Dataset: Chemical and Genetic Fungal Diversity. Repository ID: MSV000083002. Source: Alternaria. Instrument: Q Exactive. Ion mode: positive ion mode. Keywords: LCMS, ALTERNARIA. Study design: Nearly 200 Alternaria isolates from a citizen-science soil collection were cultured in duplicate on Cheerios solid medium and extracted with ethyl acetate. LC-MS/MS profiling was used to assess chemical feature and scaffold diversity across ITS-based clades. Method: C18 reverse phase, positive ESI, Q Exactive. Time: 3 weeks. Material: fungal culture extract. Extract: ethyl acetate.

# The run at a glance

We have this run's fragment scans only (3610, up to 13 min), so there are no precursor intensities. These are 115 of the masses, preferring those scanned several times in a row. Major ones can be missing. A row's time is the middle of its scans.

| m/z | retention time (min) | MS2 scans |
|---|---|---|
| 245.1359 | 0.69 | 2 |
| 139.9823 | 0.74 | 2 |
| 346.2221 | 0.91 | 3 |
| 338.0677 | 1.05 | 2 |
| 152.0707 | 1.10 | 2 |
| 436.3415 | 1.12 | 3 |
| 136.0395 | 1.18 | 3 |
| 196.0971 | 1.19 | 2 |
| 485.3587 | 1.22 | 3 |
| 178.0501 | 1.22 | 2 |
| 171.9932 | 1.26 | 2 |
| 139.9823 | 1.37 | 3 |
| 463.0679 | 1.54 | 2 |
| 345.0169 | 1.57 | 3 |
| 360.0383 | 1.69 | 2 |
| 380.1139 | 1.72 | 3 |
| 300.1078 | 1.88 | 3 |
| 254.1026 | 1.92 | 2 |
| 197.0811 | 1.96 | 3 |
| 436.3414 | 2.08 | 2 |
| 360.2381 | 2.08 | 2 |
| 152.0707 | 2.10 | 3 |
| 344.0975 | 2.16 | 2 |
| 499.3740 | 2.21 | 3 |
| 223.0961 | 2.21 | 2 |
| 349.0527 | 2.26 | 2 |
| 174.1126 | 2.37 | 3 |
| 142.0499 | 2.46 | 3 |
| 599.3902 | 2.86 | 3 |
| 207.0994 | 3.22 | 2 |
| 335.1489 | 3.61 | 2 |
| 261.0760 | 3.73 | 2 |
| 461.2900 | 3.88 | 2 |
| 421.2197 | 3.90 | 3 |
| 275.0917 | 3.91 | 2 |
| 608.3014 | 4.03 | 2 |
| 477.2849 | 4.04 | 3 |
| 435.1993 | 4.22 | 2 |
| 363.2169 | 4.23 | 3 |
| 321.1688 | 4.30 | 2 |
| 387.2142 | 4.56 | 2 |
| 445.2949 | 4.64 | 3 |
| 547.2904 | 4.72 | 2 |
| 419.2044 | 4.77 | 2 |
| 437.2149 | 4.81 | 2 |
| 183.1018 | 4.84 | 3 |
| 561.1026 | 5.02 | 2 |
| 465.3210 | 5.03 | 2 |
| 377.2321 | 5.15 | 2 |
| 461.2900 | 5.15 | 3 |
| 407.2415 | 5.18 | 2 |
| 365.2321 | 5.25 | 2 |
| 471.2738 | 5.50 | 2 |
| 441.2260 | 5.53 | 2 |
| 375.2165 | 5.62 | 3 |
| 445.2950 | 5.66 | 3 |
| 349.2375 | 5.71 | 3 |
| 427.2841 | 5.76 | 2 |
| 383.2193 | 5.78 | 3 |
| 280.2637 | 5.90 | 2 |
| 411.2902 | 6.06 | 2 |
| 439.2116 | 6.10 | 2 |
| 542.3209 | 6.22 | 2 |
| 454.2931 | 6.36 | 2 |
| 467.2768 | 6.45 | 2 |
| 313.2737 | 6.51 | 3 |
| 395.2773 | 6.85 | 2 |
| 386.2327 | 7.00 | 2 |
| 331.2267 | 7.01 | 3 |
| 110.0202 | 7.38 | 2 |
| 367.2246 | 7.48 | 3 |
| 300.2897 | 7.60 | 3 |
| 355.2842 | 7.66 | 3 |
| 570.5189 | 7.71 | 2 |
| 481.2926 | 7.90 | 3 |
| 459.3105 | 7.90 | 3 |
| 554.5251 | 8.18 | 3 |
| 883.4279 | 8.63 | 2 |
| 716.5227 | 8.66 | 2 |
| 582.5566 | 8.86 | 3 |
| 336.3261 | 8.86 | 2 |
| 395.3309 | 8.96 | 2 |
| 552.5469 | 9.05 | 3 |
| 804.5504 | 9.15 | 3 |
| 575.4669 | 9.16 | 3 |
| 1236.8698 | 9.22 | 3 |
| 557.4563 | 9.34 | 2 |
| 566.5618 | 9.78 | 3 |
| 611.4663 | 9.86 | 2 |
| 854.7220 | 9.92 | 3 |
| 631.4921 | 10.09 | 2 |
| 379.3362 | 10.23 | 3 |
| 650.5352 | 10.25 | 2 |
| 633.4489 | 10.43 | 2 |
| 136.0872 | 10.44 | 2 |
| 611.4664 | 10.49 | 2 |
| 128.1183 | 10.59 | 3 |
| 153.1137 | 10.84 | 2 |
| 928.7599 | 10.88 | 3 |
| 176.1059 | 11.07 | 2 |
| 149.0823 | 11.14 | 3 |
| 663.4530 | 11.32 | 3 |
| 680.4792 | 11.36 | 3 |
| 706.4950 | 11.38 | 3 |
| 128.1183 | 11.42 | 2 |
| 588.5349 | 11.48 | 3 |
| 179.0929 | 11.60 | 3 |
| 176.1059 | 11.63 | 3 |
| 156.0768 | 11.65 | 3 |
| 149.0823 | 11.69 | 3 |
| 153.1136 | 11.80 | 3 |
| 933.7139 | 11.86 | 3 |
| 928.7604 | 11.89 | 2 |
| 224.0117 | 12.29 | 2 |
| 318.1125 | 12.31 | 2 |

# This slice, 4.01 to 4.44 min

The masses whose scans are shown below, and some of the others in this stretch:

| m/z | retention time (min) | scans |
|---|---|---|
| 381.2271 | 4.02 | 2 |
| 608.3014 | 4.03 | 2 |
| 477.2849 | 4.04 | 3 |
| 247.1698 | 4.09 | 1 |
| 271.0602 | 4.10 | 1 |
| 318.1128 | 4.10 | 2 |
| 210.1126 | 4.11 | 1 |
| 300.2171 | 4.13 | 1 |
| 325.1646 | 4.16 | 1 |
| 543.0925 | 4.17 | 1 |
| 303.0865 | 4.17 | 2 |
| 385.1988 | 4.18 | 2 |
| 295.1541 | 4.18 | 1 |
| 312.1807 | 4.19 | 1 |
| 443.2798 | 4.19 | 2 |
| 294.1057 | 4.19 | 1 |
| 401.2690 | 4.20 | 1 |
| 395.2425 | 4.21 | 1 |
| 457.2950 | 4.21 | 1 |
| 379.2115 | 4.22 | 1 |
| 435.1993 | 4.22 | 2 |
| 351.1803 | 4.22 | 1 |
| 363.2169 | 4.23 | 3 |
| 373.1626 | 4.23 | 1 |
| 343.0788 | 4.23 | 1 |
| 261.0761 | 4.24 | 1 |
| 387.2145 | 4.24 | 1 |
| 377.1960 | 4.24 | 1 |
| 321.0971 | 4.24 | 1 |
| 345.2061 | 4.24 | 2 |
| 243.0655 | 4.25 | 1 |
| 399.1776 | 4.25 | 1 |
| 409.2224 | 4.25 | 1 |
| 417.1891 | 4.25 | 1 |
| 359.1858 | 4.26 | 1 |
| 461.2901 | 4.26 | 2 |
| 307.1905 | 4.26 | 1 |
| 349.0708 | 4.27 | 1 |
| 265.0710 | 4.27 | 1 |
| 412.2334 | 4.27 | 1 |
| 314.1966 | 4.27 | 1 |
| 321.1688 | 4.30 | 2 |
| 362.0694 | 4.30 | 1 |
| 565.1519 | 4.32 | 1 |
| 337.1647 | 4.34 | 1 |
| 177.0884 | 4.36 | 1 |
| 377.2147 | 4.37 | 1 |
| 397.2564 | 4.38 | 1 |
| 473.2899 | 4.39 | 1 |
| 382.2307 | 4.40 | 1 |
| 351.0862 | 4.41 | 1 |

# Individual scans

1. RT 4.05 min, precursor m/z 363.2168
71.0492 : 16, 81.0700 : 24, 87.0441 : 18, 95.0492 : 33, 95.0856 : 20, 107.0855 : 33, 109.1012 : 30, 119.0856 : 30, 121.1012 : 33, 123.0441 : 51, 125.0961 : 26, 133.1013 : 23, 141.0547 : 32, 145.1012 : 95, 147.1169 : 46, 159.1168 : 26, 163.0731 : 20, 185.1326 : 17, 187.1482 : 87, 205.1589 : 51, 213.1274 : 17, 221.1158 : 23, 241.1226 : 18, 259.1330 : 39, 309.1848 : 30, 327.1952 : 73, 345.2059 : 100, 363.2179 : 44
Ion formula C21H31O5+; adduct and structure open. (p = 1.00).
Peak assignments: 363.2179 = C21H31O5+ precursor; 345.2059 = C21H29O4+ loss of H2O; 327.1952 = C21H27O3+ loss of 2 H2O; 309.1848 = C21H25O2+ loss of 3 H2O; 259.1330 = C16H19O3+ loss of C5H12O2; 213.1274 = C15H17O+ loss of C6H14O4; 205.1589 = C14H21O+ loss of C7H10O4; 187.1482 = C14H19+ loss of C7H12O5; 185.1326 = C14H17+ loss of C7H14O5; 159.1168 = C12H15+; 147.1169 = C11H15+; 145.1012 = C11H13+; 141.0547 = C7H9O3+; 133.1013 = C10H13+; 125.0961 = C8H13O+; 123.0441 = C7H7O2+; 119.0856 = C9H11+; 109.1012 = C8H13+; 107.0855 = C8H11+; 95.0856 = C7H11+; 95.0492 = C6H7O+; 87.0441 = C4H7O2+; 81.0700 = C6H9+; 71.0492 = C4H7O+

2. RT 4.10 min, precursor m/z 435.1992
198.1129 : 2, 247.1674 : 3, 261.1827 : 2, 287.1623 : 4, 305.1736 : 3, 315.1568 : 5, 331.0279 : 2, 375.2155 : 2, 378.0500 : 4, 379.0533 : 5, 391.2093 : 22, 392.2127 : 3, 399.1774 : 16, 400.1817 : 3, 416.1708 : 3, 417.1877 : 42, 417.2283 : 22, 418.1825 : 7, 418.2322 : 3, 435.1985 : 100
Ion C21H32NaO8+, likely [M+Na]+ of C21H32O8; structure open. (p = 0.73).
Peak assignments: 435.1985 = C21H32NaO8+ precursor; 417.1877 = C21H30NaO7+ loss of H2O; 391.2093 = C20H32NaO6+ loss of CO2; 315.1568 = C17H24NaO4+ loss of C4H8O4; 287.1623 = C16H24NaO3+ loss of C5H8O5; 261.1827 = C15H26NaO2+ loss of C6H6O6; 247.1674 = C14H24NaO2+ loss of C7H8O6

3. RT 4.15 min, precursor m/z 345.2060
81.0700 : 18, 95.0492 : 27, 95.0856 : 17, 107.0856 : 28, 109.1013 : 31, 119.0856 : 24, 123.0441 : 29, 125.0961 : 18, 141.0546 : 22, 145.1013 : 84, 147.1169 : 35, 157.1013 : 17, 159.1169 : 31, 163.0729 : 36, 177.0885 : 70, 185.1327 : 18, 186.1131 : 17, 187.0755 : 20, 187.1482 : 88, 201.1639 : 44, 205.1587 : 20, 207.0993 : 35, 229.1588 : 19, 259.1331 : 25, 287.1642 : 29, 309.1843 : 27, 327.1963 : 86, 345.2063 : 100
Ion formula C21H29O4+; adduct and structure open. (p = 0.97).
Peak assignments: 345.2063 = C21H29O4+ precursor; 327.1963 = C21H27O3+ loss of H2O; 309.1843 = C21H25O2+ loss of 2 H2O; 287.1642 = C18H23O3+ loss of C3H6O; 259.1331 = C16H19O3+ loss of C5H10O; 229.1588 = C16H21O+ loss of C5H8O3; 205.1587 = C14H21O+ loss of C7H8O3; 201.1639 = C15H21+ loss of C6H8O4; 187.1482 = C14H19+ loss of C7H10O4; 187.0755 = C12H11O2+ loss of C9H18O2; 185.1327 = C14H17+ loss of C7H12O4; 159.1169 = C12H15+ loss of C9H14O4; 157.1013 = C12H13+ loss of C9H16O4; 147.1169 = C11H15+ loss of C10H14O4; 145.1013 = C11H13+; 141.0546 = C7H9O3+; 125.0961 = C8H13O+; 123.0441 = C7H7O2+; 119.0856 = C9H11+; 109.1013 = C8H13+; 107.0856 = C8H11+; 95.0856 = C7H11+; 95.0492 = C6H7O+; 81.0700 = C6H9+

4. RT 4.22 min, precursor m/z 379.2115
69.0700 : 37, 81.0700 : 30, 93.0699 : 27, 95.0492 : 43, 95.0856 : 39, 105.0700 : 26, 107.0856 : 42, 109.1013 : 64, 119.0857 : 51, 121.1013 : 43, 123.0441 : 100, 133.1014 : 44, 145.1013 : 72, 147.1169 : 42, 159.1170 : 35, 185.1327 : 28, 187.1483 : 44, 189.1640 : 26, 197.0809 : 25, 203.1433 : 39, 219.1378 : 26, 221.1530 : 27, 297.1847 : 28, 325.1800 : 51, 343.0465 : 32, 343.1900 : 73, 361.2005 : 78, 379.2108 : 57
Ion C21H31O6+, likely [M+H]+ of C21H30O6; structure open. (p = 0.91).
Peak assignments: 379.2108 = C21H31O6+ precursor; 361.2005 = C21H29O5+ loss of H2O; 343.1900 = C21H27O4+ loss of 2 H2O; 325.1800 = C21H25O3+ loss of 3 H2O; 297.1847 = C20H25O2+; 221.1530 = C14H21O2+ loss of C7H10O4; 219.1378 = C14H19O2+ loss of C7H12O4; 203.1433 = C14H19O+ loss of C7H12O5; 197.0809 = C10H13O4+ loss of C11H18O2; 189.1640 = C14H21+ loss of C7H10O6; 187.1483 = C14H19+ loss of C7H12O6; 185.1327 = C14H17+ loss of C7H14O6; 159.1170 = C12H15+; 147.1169 = C11H15+; 145.1013 = C11H13+; 133.1014 = C10H13+; 123.0441 = C7H7O2+; 119.0857 = C9H11+; 109.1013 = C8H13+; 107.0856 = C8H11+; 105.0700 = C8H9+; 95.0856 = C7H11+; 95.0492 = C6H7O+; 93.0699 = C7H9+; 81.0700 = C6H9+; 69.0700 = C5H9+

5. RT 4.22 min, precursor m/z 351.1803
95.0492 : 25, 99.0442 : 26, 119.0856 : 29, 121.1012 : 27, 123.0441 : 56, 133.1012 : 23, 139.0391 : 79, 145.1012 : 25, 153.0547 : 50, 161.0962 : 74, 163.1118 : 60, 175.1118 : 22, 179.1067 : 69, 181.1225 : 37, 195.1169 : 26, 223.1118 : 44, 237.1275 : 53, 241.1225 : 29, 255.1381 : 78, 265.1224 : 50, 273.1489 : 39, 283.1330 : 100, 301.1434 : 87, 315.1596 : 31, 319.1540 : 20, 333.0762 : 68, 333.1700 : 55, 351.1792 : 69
Ion C19H27O6+, likely [M+H]+ of C19H26O6; structure open. (p = 0.84).
Candidates for C19H26O6 [M+H]+, with the chance of each: COC(=O)C(C)=CCCC(C)=CCC1(CC(=O)O)CC(=O)CCC1=O, p=7%; C=C(CCC(=O)O)C1CCC2(C)OC3=C(CC12)C(=O)C(OC)CC3O (in silico), p=3%; other, p=90%
Peak assignments: 351.1792 = C19H27O6+ precursor; 333.1700 = C19H25O5+ loss of H2O; 319.1540 = C18H23O5+ loss of CH4O; 315.1596 = C19H23O4+ loss of 2 H2O; 301.1434 = C18H21O4+; 283.1330 = C18H19O3+; 273.1489 = C17H21O3+ loss of C2H6O3; 265.1224 = C18H17O2+; 255.1381 = C17H19O2+; 241.1225 = C16H17O2+; 237.1275 = C17H17O+; 223.1118 = C16H15O+; 181.1225 = C11H17O2+ loss of C8H10O4; 179.1067 = C11H15O2+ loss of C8H12O4; 175.1118 = C12H15O+ loss of C7H12O5; 163.1118 = C11H15O+ loss of C8H12O5; 161.0962 = C11H13O+ loss of C8H14O5; 153.0547 = C8H9O3+ loss of C11H18O3; 145.1012 = C11H13+; 139.0391 = C7H7O3+; 133.1012 = C10H13+; 123.0441 = C7H7O2+; 119.0856 = C9H11+; 99.0442 = C5H7O2+; 95.0492 = C6H7O+

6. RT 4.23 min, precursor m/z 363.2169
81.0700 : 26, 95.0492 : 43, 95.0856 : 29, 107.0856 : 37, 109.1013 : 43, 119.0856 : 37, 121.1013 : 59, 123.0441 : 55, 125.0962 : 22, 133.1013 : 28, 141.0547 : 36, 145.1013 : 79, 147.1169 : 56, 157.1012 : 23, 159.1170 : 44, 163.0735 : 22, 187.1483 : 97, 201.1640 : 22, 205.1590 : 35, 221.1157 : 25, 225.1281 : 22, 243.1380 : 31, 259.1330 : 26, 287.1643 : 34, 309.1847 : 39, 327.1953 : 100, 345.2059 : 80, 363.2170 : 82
Ion formula C21H31O5+; adduct and structure open. (p = 1.00).
Peak assignments: 363.2170 = C21H31O5+ precursor; 345.2059 = C21H29O4+ loss of H2O; 327.1953 = C21H27O3+ loss of 2 H2O; 309.1847 = C21H25O2+ loss of 3 H2O; 287.1643 = C18H23O3+ loss of C3H8O2; 259.1330 = C16H19O3+ loss of C5H12O2; 243.1380 = C16H19O2+ loss of C5H12O3; 205.1590 = C14H21O+ loss of C7H10O4; 201.1640 = C15H21+ loss of C6H10O5; 187.1483 = C14H19+ loss of C7H12O5; 159.1170 = C12H15+; 157.1012 = C12H13+; 147.1169 = C11H15+; 145.1013 = C11H13+; 141.0547 = C7H9O3+; 133.1013 = C10H13+; 125.0962 = C8H13O+; 123.0441 = C7H7O2+; 119.0856 = C9H11+; 109.1013 = C8H13+; 107.0856 = C8H11+; 95.0856 = C7H11+; 95.0492 = C6H7O+; 81.0700 = C6H9+

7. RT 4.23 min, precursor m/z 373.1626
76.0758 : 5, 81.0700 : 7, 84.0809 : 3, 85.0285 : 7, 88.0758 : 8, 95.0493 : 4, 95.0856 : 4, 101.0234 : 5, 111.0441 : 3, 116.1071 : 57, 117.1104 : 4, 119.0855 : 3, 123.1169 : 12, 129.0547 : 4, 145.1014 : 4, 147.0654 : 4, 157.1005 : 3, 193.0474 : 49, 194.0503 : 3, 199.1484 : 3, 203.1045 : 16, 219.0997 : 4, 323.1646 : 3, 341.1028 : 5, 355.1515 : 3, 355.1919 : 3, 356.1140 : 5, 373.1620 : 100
Comes out with scan 5, and the two masses fit one molecule, C19H26O6, as [M+H]+ there and [M+Na]+ here. So this ion is probably C19H26NaO6+.
Peak assignments: 373.1620 = C19H26NaO6+ precursor; 355.1515 = C19H24NaO5+ loss of H2O; 219.0997 = C11H16NaO3+ loss of C8H10O3; 203.1045 = C11H16NaO2+ loss of C8H10O4; 199.1484 = C15H19+ loss of C4H7NaO6; 193.0474 = C8H10NaO4+ loss of C11H16O2; 157.1005 = C12H13+; 147.0654 = C6H11O4+; 145.1014 = C11H13+; 129.0547 = C6H9O3+; 123.1169 = C9H15+; 119.0855 = C9H11+; 111.0441 = C6H7O2+; 101.0234 = C4H5O3+; 95.0856 = C7H11+; 95.0493 = C6H7O+; 85.0285 = C4H5O2+; 81.0700 = C6H9+

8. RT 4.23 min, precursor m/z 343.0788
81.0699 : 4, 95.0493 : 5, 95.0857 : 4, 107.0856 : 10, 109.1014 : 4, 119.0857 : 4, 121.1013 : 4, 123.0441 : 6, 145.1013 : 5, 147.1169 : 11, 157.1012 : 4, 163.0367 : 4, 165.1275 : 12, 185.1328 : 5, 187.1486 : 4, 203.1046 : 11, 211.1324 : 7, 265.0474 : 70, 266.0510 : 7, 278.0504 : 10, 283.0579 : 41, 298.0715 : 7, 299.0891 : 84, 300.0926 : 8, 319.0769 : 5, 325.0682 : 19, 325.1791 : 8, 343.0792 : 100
Ion C16H16NaO7+, likely [M+Na]+ of C16H16O7; structure open. (p = 0.92).
Peak assignments: 343.0792 = C16H16NaO7+ precursor; 325.0682 = C16H14NaO6+ loss of H2O; 299.0891 = C15H16NaO5+ loss of CO2; 283.0579 = C14H12NaO5+ loss of C2H4O2; 265.0474 = C14H10NaO4+ loss of C2H6O3; 163.0367 = C7H8NaO3+ loss of C9H8O4; 157.1012 = C12H13+ loss of C4H3NaO7; 145.1013 = C11H13+ loss of C5H3NaO7; 123.0441 = C7H7O2+; 119.0857 = C9H11+; 109.1014 = C8H13+; 107.0856 = C8H11+; 95.0857 = C7H11+; 95.0493 = C6H7O+; 81.0699 = C6H9+

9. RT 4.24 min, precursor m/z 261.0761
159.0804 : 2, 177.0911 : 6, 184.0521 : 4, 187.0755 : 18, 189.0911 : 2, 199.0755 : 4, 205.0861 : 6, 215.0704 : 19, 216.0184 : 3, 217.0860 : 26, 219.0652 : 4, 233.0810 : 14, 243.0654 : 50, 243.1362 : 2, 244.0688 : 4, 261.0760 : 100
Ion formula C14H13O5+; adduct and structure open. (p = 0.99).
Peak assignments: 261.0760 = C14H13O5+ precursor; 243.0654 = C14H11O4+ loss of H2O; 233.0810 = C13H13O4+ loss of CO; 219.0652 = C12H11O4+ loss of C2H2O; 217.0860 = C13H13O3+ loss of CO2; 215.0704 = C13H11O3+ loss of CH2O2; 205.0861 = C12H13O3+ loss of C2O2; 199.0755 = C13H11O2+ loss of CH2O3; 189.0911 = C12H13O2+ loss of C2O3; 187.0755 = C12H11O2+ loss of C2H2O3; 177.0911 = C11H13O2+ loss of C3O3; 159.0804 = C11H11O+ loss of C3H2O4

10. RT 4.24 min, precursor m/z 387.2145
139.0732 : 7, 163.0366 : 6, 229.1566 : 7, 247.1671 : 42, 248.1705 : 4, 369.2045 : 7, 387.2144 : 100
Ion C21H32NaO5+, likely [M+Na]+ of C21H32O5; structure open. (p = 0.92).
Candidates for C21H32O5 [M+Na]+, with the chance of each: Talarolutin B, CC1CC(=O)C2=C(O1)OC1(C)CCC3C(C)(C)C(O)CC(O)C3(C)C1C2, p=20%; Tricycloalternarene 6a, CC(CCC(O)C(C)(C)O)C1=CCC2(C)OC3=C(CC12)C(=O)CCC3O, p=11%; Tricycloalternarene E, CC(CO)CCCC(C)C1=CCC2(C)OC3=C(CC12O)C(=O)C(O)CC3, p=11%; Tricycloalternarene 6b, CC(CCC(O)C(C)(C)O)C1=CCC2(C)OC3=C(CC12)C(=O)C(O)CC3, p=8%; other, p=50%
Peak assignments: 387.2144 = C21H32NaO5+ precursor; 369.2045 = C21H30NaO4+ loss of H2O; 247.1671 = C14H24NaO2+ loss of C7H8O3; 229.1566 = C14H22NaO+ loss of C7H10O4; 163.0366 = C7H8NaO3+; 139.0732 = C6H12NaO2+

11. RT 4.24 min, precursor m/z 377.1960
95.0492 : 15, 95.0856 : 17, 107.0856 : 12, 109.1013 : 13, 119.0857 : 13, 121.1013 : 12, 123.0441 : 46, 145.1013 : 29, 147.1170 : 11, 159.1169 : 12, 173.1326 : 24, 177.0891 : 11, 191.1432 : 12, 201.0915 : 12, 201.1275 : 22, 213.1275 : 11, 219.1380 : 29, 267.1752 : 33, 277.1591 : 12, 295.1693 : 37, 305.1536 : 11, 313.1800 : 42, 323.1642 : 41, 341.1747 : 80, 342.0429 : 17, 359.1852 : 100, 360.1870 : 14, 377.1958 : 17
Ion formula C21H29O6+; adduct and structure open. (p = 0.99).
Peak assignments: 377.1958 = C21H29O6+ precursor; 359.1852 = C21H27O5+ loss of H2O; 341.1747 = C21H25O4+ loss of 2 H2O; 323.1642 = C21H23O3+ loss of 3 H2O; 313.1800 = C20H25O3+ loss of CH2O2 + H2O; 305.1536 = C21H21O2+; 295.1693 = C20H23O2+; 277.1591 = C20H21O+; 267.1752 = C19H23O+ loss of C2H6O5; 219.1380 = C14H19O2+ loss of C7H10O4; 213.1275 = C15H17O+ loss of C6H12O5; 201.1275 = C14H17O+ loss of C7H12O5; 201.0915 = C13H13O2+ loss of C8H16O4; 191.1432 = C13H19O+ loss of C8H10O5; 173.1326 = C13H17+; 159.1169 = C12H15+; 147.1170 = C11H15+; 145.1013 = C11H13+; 123.0441 = C7H7O2+; 119.0857 = C9H11+; 109.1013 = C8H13+; 107.0856 = C8H11+; 95.0856 = C7H11+; 95.0492 = C6H7O+

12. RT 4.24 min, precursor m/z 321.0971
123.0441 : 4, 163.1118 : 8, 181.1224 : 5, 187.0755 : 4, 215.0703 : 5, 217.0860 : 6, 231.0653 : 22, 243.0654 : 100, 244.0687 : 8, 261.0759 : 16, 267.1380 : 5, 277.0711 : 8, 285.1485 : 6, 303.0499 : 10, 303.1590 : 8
Comes out with scan 8, and together they fit one molecule, C16H16O7, as [M+Na]+ there and [M+H]+ here. So this ion is probably C16H17O7+.
Peak assignments: 277.0711 = C14H13O6+ loss of C2H4O; 261.0759 = C14H13O5+ loss of C2H4O2; 243.0654 = C14H11O4+ loss of C2H6O3; 231.0653 = C13H11O4+ loss of C3H6O3; 217.0860 = C13H13O3+ loss of C3H4O4; 215.0703 = C13H11O3+ loss of C3H6O4; 187.0755 = C12H11O2+ loss of C4H6O5; 123.0441 = C7H7O2+ loss of C9H10O5

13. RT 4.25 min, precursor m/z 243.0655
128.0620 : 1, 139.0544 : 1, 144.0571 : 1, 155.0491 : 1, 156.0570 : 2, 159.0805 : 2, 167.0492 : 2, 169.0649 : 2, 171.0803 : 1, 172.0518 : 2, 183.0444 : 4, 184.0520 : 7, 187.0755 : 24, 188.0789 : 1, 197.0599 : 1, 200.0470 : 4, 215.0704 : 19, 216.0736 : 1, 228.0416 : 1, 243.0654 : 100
Ion formula C14H11O4+; adduct and structure open. (p = 1.00).
Peak assignments: 243.0654 = C14H11O4+ precursor; 215.0704 = C13H11O3+ loss of CO; 200.0470 = C12H8O3+•; 197.0599 = C13H9O2+ loss of CH2O2; 187.0755 = C12H11O2+ loss of C2O2; 184.0520 = C12H8O2+•; 183.0444 = C12H7O2+ loss of C2H4O2; 171.0803 = C12H11O+ loss of C2O3; 169.0649 = C12H9O+ loss of C2H2O3; 167.0492 = C12H7O+ loss of C2H4O3; 159.0805 = C11H11O+ loss of C3O3; 155.0491 = C11H7O+ loss of C3H4O3; 139.0544 = C11H7+ loss of C3H4O4

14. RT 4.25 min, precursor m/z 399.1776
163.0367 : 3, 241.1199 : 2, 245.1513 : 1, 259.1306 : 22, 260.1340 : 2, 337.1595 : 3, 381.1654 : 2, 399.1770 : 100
Ion C21H28NaO6+, likely [M+Na]+ of C21H28O6; structure open. (p = 0.89).
Candidates for C21H28O6 [M+Na]+, with the chance of each: Talarolutin C, CC1CC(=O)C2=C(O1)OC1(C)CCC3(O)C(C)(C)C4OC4C(=O)C3(C)C1C2, p=13%; CC1CC2=C(CC3C(C)(CCC4(O)C(C)(C)C5OC5C(=O)C34C)O2)C(=O)O1, p=5%; other, p=82%
Peak assignments: 399.1770 = C21H28NaO6+ precursor; 259.1306 = C14H20NaO3+ loss of C7H8O3; 245.1513 = C14H22NaO2+ loss of C7H6O4; 241.1199 = C14H18NaO2+ loss of C7H10O4; 163.0367 = C7H8NaO3+

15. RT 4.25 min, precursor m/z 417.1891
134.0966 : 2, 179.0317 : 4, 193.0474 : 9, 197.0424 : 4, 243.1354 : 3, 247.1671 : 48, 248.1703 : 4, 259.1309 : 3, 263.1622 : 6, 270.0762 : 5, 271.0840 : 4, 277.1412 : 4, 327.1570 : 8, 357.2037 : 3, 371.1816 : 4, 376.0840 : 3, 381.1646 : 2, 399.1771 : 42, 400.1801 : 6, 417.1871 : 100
Ion C21H30NaO7+, likely [M+Na]+ of C21H30O7; structure open. (p = 0.94).
Peak assignments: 417.1871 = C21H30NaO7+ precursor; 399.1771 = C21H28NaO6+ loss of H2O; 327.1570 = C18H24NaO4+ loss of C3H6O3; 277.1412 = C14H22NaO4+ loss of C7H8O3; 263.1622 = C14H24NaO3+ loss of C7H6O4; 259.1309 = C14H20NaO3+ loss of C7H10O4; 247.1671 = C14H24NaO2+ loss of C7H6O5; 243.1354 = C14H20NaO2+ loss of C7H10O5; 197.0424 = C7H10NaO5+; 193.0474 = C8H10NaO4+; 179.0317 = C7H8NaO4+

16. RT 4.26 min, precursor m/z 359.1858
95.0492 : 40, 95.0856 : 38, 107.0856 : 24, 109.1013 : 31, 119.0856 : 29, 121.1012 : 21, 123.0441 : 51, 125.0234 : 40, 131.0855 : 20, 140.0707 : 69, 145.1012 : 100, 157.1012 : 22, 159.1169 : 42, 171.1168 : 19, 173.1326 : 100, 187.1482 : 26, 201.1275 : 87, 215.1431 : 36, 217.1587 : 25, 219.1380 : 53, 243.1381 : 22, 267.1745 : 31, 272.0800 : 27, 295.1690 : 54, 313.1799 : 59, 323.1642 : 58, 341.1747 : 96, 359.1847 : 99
Ion formula C21H27O5+; adduct and structure open. (p = 1.00).
Peak assignments: 359.1847 = C21H27O5+ precursor; 341.1747 = C21H25O4+ loss of H2O; 323.1642 = C21H23O3+ loss of 2 H2O; 313.1799 = C20H25O3+ loss of CH2O2; 295.1690 = C20H23O2+ loss of CH2O2 + H2O; 267.1745 = C19H23O+ loss of C2H4O4; 243.1381 = C16H19O2+ loss of C5H8O3; 219.1380 = C14H19O2+ loss of C7H8O3; 217.1587 = C15H21O+ loss of C6H6O4; 215.1431 = C15H19O+ loss of C6H8O4; 201.1275 = C14H17O+ loss of C7H10O4; 187.1482 = C14H19+ loss of C7H8O5; 173.1326 = C13H17+ loss of C8H10O5; 171.1168 = C13H15+ loss of C8H12O5; 159.1169 = C12H15+; 157.1012 = C12H13+; 145.1012 = C11H13+; 131.0855 = C10H11+; 125.0234 = C6H5O3+; 123.0441 = C7H7O2+; 119.0856 = C9H11+; 109.1013 = C8H13+; 107.0856 = C8H11+; 95.0856 = C7H11+; 95.0492 = C6H7O+

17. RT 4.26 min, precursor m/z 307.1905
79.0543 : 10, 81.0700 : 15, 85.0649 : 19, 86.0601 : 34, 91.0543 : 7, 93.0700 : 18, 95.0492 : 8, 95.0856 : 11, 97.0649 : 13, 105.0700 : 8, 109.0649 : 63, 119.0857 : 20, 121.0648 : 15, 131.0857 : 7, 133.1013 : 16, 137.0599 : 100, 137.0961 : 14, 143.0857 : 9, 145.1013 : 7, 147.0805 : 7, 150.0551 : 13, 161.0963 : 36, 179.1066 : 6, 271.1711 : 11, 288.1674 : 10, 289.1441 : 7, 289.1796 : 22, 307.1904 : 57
Ion formula C18H27O4+; adduct and structure open. (p = 0.99).
Peak assignments: 307.1904 = C18H27O4+ precursor; 289.1796 = C18H25O3+ loss of H2O; 179.1066 = C11H15O2+ loss of C7H12O2; 161.0963 = C11H13O+ loss of C7H14O3; 147.0805 = C10H11O+ loss of C8H16O3; 145.1013 = C11H13+ loss of C7H14O4; 143.0857 = C11H11+ loss of C7H16O4; 137.0961 = C9H13O+ loss of C9H14O3; 137.0599 = C8H9O2+ loss of C10H18O2; 133.1013 = C10H13+ loss of C8H14O4; 131.0857 = C10H11+ loss of C8H16O4; 121.0648 = C8H9O+ loss of C10H18O3; 119.0857 = C9H11+ loss of C9H16O4; 109.0649 = C7H9O+ loss of C11H18O3; 105.0700 = C8H9+; 97.0649 = C6H9O+; 95.0856 = C7H11+; 95.0492 = C6H7O+; 93.0700 = C7H9+; 91.0543 = C7H7+; 85.0649 = C5H9O+; 81.0700 = C6H9+; 79.0543 = C6H7+

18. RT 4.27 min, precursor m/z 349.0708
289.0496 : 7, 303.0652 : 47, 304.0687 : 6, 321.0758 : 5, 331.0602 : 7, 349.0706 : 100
Ion C20H13O6+, likely [M+H]+ of C20H12O6; structure open. (p = 0.86).
Candidates for C20H12O6 [M+H]+, with the chance of each: O=c1ccc2c3c4c(c(O)cc3c3ccc(O)c1c3-2)C(O)C1OC1C=4O, p=18%; Daldinone B, O=C1C(O)c2c(O)cc3c(c2C2OC12)-c1ccc(O)c2c(O)ccc-3c12, p=4%; Altertoxin III, O=C1c2c(O)ccc3c2C(c2ccc(O)c4c2C3C2OC2C4=O)C2OC12, p=4%; O=C1c2c(O)ccc3c2C(C2OC12)C1c2c-3ccc(O)c2C(=O)C2OC21 (in silico), p=4%; other, p=70%
Peak assignments: 349.0706 = C20H13O6+ precursor; 331.0602 = C20H11O5+ loss of H2O; 321.0758 = C19H13O5+ loss of CO; 303.0652 = C19H11O4+ loss of CH2O2

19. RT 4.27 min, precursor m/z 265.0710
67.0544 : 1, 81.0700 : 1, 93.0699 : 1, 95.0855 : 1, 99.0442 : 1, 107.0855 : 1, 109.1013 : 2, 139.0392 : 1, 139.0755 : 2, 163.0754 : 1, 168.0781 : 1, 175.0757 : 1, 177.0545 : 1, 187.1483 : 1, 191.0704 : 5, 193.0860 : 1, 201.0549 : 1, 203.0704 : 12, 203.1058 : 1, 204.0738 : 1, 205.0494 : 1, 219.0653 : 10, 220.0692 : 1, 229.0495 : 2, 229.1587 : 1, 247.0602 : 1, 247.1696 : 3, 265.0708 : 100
Ion C13H13O6+, likely [M+H]+ of C13H12O6; structure open. (p = 0.88).
Peak assignments: 265.0708 = C13H13O6+ precursor; 247.0602 = C13H11O5+ loss of H2O; 229.0495 = C13H9O4+ loss of 2 H2O; 219.0653 = C12H11O4+ loss of CH2O2; 205.0494 = C11H9O4+ loss of C2H4O2; 203.0704 = C12H11O3+ loss of CH2O3; 201.0549 = C12H9O3+ loss of CH2O2 + H2O; 193.0860 = C11H13O3+ loss of C2O3; 191.0704 = C11H11O3+ loss of C2H2O3; 177.0545 = C10H9O3+ loss of C3H4O3; 175.0757 = C11H11O2+ loss of C2H2O4; 163.0754 = C10H11O2+ loss of C3H2O4; 139.0392 = C7H7O3+ loss of C6H6O3; 99.0442 = C5H7O2+ loss of C8H6O4; 93.0699 = C7H9+ loss of C6H4O6; 81.0700 = C6H9+ loss of C7H4O6; 67.0544 = C5H7+ loss of C8H6O6

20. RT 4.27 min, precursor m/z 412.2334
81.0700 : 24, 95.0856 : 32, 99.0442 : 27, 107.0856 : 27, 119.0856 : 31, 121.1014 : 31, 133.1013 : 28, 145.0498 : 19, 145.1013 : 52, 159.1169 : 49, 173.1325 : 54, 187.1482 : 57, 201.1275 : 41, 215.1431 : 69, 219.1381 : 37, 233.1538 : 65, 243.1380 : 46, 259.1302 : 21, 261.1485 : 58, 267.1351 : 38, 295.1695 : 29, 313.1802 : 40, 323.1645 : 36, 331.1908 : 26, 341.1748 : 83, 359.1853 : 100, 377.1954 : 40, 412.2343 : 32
Elutes with scan 15, and the two masses fit one molecule, C21H30O7, as [M+Na]+ there and [M+NH4]+ here. So this ion is probably C21H34NO7+.
Peak assignments: 412.2343 = C21H34NO7+ precursor; 377.1954 = C21H29O6+ loss of H2O + NH3; 359.1853 = C21H27O5+ loss of 2 H2O + NH3; 341.1748 = C21H25O4+; 331.1908 = C20H27O4+; 323.1645 = C21H23O3+; 313.1802 = C20H25O3+; 295.1695 = C20H23O2+; 261.1485 = C16H21O3+ loss of C5H13NO4; 233.1538 = C15H21O2+ loss of C6H13NO5; 219.1381 = C14H19O2+ loss of C7H15NO5; 215.1431 = C15H19O+ loss of C6H15NO6; 201.1275 = C14H17O+; 187.1482 = C14H19+; 173.1325 = C13H17+; 159.1169 = C12H15+; 145.1013 = C11H13+; 145.0498 = C6H9O4+; 133.1013 = C10H13+; 119.0856 = C9H11+; 107.0856 = C8H11+; 99.0442 = C5H7O2+; 95.0856 = C7H11+; 81.0700 = C6H9+

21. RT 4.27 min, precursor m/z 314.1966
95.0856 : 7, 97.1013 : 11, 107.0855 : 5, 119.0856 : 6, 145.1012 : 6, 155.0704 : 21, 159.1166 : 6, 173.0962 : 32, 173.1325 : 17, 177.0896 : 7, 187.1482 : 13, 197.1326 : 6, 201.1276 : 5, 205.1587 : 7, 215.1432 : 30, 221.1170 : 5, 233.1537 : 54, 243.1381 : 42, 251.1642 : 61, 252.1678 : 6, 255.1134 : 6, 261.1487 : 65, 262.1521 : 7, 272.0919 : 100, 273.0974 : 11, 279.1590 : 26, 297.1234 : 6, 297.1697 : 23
Ion C16H28NO5+, likely [M+NH4]+ of C16H24O5; structure open. (p = 0.99).
Peak assignments: 297.1697 = C16H25O5+ loss of NH3; 279.1590 = C16H23O4+ loss of H2O + NH3; 261.1487 = C16H21O3+ loss of 2 H2O + NH3; 251.1642 = C15H23O3+ loss of CH5NO2; 243.1381 = C16H19O2+; 233.1537 = C15H21O2+; 221.1170 = C13H17O3+; 215.1432 = C15H19O+; 205.1587 = C14H21O+ loss of C2H7NO4; 201.1276 = C14H17O+; 197.1326 = C15H17+; 187.1482 = C14H19+; 173.1325 = C13H17+; 159.1166 = C12H15+; 155.0704 = C8H11O3+ loss of C8H17NO2; 145.1012 = C11H13+; 119.0856 = C9H11+ loss of C7H17NO5; 107.0855 = C8H11+; 97.1013 = C7H13+; 95.0856 = C7H11+

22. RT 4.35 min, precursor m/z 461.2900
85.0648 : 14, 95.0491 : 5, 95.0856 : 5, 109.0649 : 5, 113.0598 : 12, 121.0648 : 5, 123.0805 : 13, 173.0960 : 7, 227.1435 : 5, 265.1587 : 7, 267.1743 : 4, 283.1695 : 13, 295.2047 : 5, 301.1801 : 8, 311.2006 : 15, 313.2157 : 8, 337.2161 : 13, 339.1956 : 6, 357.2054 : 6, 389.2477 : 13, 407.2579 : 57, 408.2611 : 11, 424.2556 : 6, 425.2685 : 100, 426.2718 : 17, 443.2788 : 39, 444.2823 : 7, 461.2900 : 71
Ion formula C27H41O6+; adduct and structure open. (p = 0.98).
Peak assignments: 461.2900 = C27H41O6+ precursor; 443.2788 = C27H39O5+ loss of H2O; 425.2685 = C27H37O4+ loss of 2 H2O; 407.2579 = C27H35O3+ loss of 3 H2O; 389.2477 = C27H33O2+; 357.2054 = C22H29O4+ loss of C5H12O2; 313.2157 = C21H29O2+ loss of C6H12O4; 311.2006 = C21H27O2+ loss of C6H14O4; 301.1801 = C19H25O3+ loss of C8H16O3; 283.1695 = C19H23O2+ loss of C8H18O4; 267.1743 = C19H23O+ loss of C8H18O5; 227.1435 = C16H19O+; 173.0960 = C12H13O+; 123.0805 = C8H11O+; 121.0648 = C8H9O+; 113.0598 = C6H9O2+; 109.0649 = C7H9O+; 95.0856 = C7H11+; 95.0491 = C6H7O+; 85.0648 = C5H9O+

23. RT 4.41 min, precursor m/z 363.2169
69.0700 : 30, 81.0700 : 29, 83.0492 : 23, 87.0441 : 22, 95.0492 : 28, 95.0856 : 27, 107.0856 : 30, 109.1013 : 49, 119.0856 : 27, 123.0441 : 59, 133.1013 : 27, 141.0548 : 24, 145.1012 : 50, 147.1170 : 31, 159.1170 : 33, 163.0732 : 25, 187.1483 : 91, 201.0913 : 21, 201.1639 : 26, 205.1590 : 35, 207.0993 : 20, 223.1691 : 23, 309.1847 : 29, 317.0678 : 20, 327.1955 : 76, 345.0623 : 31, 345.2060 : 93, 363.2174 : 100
Ion formula C21H31O5+; adduct and structure open. (p = 1.00).
Peak assignments: 363.2174 = C21H31O5+ precursor; 345.2060 = C21H29O4+ loss of H2O; 327.1955 = C21H27O3+ loss of 2 H2O; 309.1847 = C21H25O2+ loss of 3 H2O; 223.1691 = C14H23O2+ loss of C7H8O3; 205.1590 = C14H21O+ loss of C7H10O4; 201.1639 = C15H21+ loss of C6H10O5; 201.0913 = C13H13O2+ loss of C8H18O3; 187.1483 = C14H19+ loss of C7H12O5; 159.1170 = C12H15+; 147.1170 = C11H15+; 145.1012 = C11H13+; 141.0548 = C7H9O3+; 133.1013 = C10H13+; 123.0441 = C7H7O2+; 119.0856 = C9H11+; 109.1013 = C8H13+; 107.0856 = C8H11+; 95.0856 = C7H11+; 95.0492 = C6H7O+; 87.0441 = C4H7O2+; 83.0492 = C5H7O+; 81.0700 = C6H9+; 69.0700 = C5H9+

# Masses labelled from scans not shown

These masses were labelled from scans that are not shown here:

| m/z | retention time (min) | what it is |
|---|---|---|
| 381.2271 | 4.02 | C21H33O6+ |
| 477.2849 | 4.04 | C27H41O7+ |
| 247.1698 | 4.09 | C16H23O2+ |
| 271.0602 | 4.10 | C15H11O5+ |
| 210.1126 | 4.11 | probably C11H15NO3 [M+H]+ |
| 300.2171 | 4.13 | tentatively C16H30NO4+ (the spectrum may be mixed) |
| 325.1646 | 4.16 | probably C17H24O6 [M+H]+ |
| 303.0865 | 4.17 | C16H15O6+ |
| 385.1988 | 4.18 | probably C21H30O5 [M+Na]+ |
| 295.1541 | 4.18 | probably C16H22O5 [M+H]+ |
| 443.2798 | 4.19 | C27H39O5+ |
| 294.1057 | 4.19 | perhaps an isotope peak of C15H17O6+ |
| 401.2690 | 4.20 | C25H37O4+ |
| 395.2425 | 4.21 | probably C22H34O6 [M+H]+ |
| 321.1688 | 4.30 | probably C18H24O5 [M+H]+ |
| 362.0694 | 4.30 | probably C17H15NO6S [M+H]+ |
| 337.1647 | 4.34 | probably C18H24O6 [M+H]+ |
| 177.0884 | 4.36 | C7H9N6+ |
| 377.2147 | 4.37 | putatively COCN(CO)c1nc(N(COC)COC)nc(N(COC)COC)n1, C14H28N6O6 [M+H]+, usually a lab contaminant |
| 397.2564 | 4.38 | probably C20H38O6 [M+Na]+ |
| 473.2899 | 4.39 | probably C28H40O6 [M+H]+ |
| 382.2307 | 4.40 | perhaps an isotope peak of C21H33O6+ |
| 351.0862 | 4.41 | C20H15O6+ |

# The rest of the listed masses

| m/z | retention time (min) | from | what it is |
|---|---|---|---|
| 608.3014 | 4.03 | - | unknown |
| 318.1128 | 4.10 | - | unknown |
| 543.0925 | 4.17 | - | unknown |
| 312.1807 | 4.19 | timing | probably [M+NH4]+ of the molecule that gives 295.1541 (C16H22O5) |
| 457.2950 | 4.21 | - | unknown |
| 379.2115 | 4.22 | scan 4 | probably C21H30O6 [M+H]+ |
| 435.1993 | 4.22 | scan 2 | probably C21H32O8 [M+Na]+ |
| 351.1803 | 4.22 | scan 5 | probably C19H26O6 [M+H]+ |
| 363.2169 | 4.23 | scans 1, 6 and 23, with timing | probably [M+H]+ of the molecule that gives 385.1988 (C21H30O5) |
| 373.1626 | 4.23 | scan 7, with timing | probably [M+Na]+ of the molecule that gives 351.1803 (C19H26O6) |
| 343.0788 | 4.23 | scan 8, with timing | probably [M+Na]+ of the molecule that gives 321.0971 (C16H16O7) |
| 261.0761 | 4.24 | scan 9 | C14H13O5+ |
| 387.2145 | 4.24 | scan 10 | probably C21H32O5 [M+Na]+ |
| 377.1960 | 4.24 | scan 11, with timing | probably [M+H-H2O]+ of the molecule that gives 412.2334 (C21H30O7) |
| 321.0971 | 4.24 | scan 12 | probably C16H16O7 [M+H]+ |
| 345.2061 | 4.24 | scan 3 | C21H29O4+ |
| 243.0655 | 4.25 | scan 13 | C14H11O4+ |
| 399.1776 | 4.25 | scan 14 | probably C21H28O6 [M+Na]+ |
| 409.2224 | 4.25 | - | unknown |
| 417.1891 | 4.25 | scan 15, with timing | probably [M+Na]+ of the molecule that gives 412.2334 (C21H30O7) |
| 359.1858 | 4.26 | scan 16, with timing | probably [M+H-2H2O]+ of the molecule that gives 412.2334 (C21H30O7) |
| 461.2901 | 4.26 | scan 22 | C27H41O6+ |
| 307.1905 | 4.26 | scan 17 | C18H27O4+ |
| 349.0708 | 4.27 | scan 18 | probably C20H12O6 [M+H]+ |
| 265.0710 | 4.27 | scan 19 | probably C13H12O6 [M+H]+ |
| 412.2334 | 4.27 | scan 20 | probably C21H30O7 [M+NH4]+ |
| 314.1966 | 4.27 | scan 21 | probably C16H24O5 [M+NH4]+ |
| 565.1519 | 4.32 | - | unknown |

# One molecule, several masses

- At 4.18 min, 2 masses probably come from one molecule, C21H30O5: 385.1988 [M+Na]+ and 363.2169 [M+H]+.
- At 4.18 min, 2 masses probably come from one molecule, C16H22O5: 295.1541 [M+H]+ and 312.1807 [M+NH4]+.
- At 4.22 min, 2 masses probably come from one molecule, C19H26O6: 351.1803 [M+H]+ and 373.1626 [M+Na]+.
- At 4.24 min, 2 masses probably come from one molecule, C16H16O7: 321.0971 [M+H]+ and 343.0788 [M+Na]+.
- At 4.27 min, 4 masses probably come from one molecule, C21H30O7: 412.2334 [M+NH4]+, 417.1891 [M+Na]+, 377.1960 [M+H-H2O]+ and 359.1858 [M+H-2H2O]+.